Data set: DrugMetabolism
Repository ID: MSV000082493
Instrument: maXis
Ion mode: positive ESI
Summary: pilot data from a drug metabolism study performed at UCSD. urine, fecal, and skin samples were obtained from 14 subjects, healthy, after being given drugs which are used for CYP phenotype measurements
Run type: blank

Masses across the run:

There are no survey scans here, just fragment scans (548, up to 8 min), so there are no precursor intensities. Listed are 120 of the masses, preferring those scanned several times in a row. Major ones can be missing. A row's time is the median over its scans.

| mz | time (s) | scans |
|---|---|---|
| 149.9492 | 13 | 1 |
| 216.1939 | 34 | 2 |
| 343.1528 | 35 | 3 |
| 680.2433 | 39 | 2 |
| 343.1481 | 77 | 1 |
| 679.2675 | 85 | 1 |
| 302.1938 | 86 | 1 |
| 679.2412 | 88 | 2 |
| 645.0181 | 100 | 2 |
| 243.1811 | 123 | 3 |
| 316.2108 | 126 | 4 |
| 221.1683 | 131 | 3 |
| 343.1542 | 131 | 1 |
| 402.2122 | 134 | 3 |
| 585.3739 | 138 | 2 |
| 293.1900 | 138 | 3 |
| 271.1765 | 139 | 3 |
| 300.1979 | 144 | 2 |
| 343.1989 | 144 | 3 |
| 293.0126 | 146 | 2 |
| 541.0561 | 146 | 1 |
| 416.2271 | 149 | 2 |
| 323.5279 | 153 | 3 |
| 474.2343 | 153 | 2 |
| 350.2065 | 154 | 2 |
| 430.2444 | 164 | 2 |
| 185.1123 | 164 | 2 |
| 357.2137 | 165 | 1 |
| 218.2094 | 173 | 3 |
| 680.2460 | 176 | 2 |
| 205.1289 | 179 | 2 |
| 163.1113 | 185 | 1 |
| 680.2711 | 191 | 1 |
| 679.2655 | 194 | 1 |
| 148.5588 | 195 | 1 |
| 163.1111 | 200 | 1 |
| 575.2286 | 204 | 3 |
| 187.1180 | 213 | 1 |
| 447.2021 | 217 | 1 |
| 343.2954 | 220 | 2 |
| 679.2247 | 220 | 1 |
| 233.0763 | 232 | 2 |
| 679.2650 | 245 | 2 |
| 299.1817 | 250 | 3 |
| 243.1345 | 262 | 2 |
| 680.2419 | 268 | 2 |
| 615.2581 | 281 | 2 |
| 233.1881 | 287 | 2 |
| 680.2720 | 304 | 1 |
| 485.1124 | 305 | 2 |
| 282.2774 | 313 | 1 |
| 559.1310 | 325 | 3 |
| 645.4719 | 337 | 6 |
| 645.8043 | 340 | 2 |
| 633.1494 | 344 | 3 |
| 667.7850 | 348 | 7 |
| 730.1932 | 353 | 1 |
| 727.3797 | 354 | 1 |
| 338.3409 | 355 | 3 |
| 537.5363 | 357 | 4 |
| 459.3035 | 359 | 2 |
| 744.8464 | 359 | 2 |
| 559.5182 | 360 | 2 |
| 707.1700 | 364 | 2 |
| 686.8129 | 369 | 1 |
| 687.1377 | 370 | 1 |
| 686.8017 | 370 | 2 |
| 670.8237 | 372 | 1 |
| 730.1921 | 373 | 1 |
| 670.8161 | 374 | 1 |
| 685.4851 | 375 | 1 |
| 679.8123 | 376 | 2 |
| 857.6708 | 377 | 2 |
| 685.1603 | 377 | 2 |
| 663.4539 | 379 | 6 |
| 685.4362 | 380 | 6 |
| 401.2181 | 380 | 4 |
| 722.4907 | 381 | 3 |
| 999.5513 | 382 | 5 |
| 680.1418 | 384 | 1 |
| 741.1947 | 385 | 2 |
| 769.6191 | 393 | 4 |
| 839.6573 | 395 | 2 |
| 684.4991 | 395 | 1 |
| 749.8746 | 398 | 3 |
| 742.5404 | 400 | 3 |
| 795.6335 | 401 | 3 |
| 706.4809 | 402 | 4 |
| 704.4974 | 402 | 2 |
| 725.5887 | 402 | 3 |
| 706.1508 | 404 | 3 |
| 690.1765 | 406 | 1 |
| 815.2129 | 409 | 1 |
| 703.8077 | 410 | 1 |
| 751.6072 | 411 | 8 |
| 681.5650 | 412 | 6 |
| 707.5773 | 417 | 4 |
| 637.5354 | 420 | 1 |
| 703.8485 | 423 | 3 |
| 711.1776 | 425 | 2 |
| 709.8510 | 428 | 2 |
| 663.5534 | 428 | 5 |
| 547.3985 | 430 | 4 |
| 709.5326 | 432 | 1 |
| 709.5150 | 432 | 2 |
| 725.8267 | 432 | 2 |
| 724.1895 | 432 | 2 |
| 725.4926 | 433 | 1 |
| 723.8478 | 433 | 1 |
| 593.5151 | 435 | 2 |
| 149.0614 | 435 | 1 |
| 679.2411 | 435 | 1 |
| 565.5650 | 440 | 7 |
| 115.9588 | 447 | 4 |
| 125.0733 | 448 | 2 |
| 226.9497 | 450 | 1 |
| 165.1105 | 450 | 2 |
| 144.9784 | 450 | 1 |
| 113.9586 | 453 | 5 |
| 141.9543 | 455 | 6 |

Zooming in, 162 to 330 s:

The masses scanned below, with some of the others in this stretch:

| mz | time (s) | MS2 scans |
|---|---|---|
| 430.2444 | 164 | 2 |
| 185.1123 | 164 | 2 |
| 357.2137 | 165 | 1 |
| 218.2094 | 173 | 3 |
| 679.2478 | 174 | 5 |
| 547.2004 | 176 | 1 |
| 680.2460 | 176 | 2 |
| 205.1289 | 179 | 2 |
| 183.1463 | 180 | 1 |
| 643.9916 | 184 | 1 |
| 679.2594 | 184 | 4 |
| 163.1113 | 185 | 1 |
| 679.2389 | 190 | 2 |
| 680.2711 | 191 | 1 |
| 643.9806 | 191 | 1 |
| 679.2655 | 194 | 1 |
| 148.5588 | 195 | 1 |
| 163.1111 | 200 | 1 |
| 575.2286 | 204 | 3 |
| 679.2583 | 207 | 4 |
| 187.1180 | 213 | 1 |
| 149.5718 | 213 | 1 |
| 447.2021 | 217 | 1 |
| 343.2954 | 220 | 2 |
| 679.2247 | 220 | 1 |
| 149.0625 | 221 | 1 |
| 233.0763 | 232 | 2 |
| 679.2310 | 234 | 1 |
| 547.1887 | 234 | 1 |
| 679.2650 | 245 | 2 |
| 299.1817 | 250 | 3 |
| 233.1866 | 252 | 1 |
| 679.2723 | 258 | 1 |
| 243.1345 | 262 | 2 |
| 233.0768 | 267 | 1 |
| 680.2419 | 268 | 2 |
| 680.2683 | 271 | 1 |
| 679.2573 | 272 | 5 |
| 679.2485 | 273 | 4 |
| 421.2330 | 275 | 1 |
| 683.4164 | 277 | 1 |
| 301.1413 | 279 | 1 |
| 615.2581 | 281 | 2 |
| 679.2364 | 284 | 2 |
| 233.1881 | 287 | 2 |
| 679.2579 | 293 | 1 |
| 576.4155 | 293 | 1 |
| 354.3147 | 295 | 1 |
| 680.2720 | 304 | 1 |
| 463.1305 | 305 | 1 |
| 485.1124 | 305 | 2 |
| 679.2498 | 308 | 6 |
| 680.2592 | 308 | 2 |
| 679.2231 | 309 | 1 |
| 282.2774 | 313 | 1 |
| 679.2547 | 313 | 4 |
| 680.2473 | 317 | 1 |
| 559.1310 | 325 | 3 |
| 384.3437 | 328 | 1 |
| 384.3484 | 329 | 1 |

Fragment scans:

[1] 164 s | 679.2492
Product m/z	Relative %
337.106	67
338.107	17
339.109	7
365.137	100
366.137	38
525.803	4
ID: Best ion formula, uncertain: C38H40NaO10+. Another ion of the same compound would help confirm this.

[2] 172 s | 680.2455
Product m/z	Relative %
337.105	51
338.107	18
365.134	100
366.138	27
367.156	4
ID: Formula candidates: C39H38NO10+, score 0.09. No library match.

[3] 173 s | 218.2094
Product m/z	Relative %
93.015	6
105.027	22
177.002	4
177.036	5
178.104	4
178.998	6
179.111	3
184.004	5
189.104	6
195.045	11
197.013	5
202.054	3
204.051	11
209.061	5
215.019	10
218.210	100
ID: Best ion formula, uncertain: C12H28NO2+. This scan alone may not settle the call.

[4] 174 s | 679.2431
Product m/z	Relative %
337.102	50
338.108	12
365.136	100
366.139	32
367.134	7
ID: Formula candidates: C29H43O18+, score 0.29. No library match.

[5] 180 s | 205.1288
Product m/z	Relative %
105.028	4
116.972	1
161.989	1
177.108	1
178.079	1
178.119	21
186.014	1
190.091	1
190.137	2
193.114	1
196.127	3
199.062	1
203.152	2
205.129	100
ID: Composition C10H18N2NaO+; not identified further. This scan alone may not settle the call.
Annotated peaks: 178.119 = C9H17NNaO+ | 205.129 = precursor

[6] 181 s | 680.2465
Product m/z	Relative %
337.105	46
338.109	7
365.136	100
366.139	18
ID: Formula candidates: C39H38NO10+, score 0.11. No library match.

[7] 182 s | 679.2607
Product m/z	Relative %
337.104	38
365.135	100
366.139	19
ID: Formula candidates: C33H43O15+, score 0.42. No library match.

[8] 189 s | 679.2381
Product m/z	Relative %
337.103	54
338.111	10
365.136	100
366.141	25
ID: Best ion formula, uncertain: C34H40NaO13+. Another ion of the same compound would help confirm this.

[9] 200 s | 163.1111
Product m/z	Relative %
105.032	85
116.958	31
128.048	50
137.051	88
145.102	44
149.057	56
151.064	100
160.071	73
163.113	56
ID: Best ion formula, uncertain: C11H15O+. The call may need more than this one scan.

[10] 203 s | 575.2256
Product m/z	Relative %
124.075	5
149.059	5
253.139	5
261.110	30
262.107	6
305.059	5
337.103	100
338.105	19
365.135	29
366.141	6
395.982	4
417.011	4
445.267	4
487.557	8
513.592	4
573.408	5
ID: C31H36NaO9+; most likely C31H36O9 as [M+Na]+. No structure assigned. This scan alone may not settle the call.
Annotated peaks: 149.059 = C9H9O2+ | 253.139 = C12H22NaO4+

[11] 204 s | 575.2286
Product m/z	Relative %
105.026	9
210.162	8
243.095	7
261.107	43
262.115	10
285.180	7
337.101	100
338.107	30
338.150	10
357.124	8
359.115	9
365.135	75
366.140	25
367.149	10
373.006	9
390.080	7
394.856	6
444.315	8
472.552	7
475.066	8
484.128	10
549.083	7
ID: C31H36NaO9+; most likely C31H36O9 as [M+Na]+. No structure assigned. This scan alone may not settle the call.
Annotated peaks: 261.107 = C13H18NaO4+ | 285.180 = C17H26NaO2+ | 337.101 = C18H18NaO5+

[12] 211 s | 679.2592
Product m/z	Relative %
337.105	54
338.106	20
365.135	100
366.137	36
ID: Formula candidates: C33H43O15+, score 0.51. If right, neutral C33H42O15, [M+H]+. Under C33H43O15+: assigned product ions: 365.135 C22H21O5+, 337.105 C20H17O5+. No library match.

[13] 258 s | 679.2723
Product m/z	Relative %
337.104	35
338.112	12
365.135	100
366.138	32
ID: Formula candidates: C35H44NaO12+, score 0.09. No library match.

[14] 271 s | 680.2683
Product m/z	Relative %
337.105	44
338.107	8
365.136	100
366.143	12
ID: Formula candidates: C36H42NO12+, score 0.16. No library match.

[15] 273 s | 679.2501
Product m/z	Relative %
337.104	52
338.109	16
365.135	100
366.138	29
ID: Formula candidates: C40H39O10+, score 0.17. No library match.

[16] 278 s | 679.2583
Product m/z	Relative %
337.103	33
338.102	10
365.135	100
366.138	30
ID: No formula scored well. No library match.

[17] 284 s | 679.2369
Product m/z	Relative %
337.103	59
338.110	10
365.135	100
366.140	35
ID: Formula candidates: C34H40NaO13+, score 0.14. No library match.

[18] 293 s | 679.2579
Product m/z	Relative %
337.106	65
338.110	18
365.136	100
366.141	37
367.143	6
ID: Formula candidates: C33H43O15+, score 0.41; C26H48O18P+, score 0.11. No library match.

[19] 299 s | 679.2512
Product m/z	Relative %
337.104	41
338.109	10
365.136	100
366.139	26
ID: Formula candidates: C33H44O13P+, score 0.14. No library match.

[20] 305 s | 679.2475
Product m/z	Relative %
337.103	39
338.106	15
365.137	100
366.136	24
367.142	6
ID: Formula candidates: C33H40N2NaO12+, score 0.12. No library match.

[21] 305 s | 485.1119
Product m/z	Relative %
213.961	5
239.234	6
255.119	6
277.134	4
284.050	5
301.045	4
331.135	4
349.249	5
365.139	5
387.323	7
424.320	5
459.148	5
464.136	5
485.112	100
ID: Best ion formula, uncertain: C23H21F3N2NaO3S+. Another ion of the same compound would help confirm this.

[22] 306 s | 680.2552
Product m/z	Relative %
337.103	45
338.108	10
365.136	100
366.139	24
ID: Formula candidates: C32H42NO15+, score 0.30. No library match.

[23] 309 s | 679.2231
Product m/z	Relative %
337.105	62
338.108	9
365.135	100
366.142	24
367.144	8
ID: Formula candidates: C32H39O16+, score 0.56. If right, neutral C32H38O16, [M+H]+. Under C32H39O16+: assigned product ions: 365.135 C22H21O5+, 337.105 C20H17O5+. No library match.

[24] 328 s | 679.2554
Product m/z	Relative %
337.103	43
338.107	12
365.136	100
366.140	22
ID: Formula candidates: C33H43O15+, score 0.17. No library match.

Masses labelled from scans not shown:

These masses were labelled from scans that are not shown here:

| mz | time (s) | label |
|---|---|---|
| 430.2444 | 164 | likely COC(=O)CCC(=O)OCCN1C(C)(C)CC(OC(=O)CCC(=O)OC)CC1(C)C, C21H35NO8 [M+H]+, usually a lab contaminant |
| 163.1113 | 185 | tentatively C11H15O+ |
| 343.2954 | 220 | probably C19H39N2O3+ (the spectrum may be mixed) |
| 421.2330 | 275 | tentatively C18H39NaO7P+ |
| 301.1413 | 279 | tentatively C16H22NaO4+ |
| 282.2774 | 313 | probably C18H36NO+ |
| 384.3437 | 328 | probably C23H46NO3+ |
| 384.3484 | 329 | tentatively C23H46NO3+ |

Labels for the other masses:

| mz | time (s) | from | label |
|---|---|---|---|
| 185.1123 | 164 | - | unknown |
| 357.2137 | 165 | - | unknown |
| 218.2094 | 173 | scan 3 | tentatively C12H28NO2+ |
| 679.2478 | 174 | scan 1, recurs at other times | tentatively C38H40NaO10+ (perhaps background, or a peak's tail) |
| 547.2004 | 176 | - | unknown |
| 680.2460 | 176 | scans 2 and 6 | unknown |
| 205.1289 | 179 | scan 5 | probably C10H18N2NaO+ |
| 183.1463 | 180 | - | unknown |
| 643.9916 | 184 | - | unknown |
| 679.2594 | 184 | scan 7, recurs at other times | unknown (perhaps background, or a peak's tail) |
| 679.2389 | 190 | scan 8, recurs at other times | tentatively C34H40NaO13+ (perhaps background, or a peak's tail) |
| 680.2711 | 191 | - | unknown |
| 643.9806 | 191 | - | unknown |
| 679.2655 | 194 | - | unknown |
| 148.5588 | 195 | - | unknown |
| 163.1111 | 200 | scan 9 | tentatively C11H15O+ |
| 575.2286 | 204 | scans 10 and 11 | probably C31H36O9 [M+Na]+ |
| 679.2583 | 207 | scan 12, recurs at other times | unknown (perhaps background, or a peak's tail) |
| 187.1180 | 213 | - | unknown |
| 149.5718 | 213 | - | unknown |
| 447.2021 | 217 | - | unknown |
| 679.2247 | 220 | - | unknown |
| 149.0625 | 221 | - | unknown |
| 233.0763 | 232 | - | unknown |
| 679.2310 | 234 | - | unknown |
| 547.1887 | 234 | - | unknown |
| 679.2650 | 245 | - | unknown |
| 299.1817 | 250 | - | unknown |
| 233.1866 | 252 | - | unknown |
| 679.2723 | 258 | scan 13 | unknown |
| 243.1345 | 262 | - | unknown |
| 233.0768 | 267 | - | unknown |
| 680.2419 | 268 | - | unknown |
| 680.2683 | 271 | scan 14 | unknown |
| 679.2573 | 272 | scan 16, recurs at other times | unknown (perhaps background, or a peak's tail) |
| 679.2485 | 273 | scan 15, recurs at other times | unknown (perhaps background, or a peak's tail) |
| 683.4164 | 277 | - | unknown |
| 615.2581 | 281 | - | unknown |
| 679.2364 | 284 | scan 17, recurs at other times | unknown (perhaps background, or a peak's tail) |
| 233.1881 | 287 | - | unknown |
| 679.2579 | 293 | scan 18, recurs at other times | unknown (perhaps background, or a peak's tail) |
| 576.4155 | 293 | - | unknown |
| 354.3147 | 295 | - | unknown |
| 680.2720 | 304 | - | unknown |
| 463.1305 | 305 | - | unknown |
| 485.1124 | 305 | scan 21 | tentatively C23H21F3N2NaO3S+ |
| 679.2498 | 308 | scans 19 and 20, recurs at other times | unknown (perhaps background, or a peak's tail) |
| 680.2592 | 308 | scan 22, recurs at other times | unknown (perhaps background, or a peak's tail) |
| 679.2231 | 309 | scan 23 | unknown |
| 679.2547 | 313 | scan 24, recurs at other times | unknown (perhaps background, or a peak's tail) |
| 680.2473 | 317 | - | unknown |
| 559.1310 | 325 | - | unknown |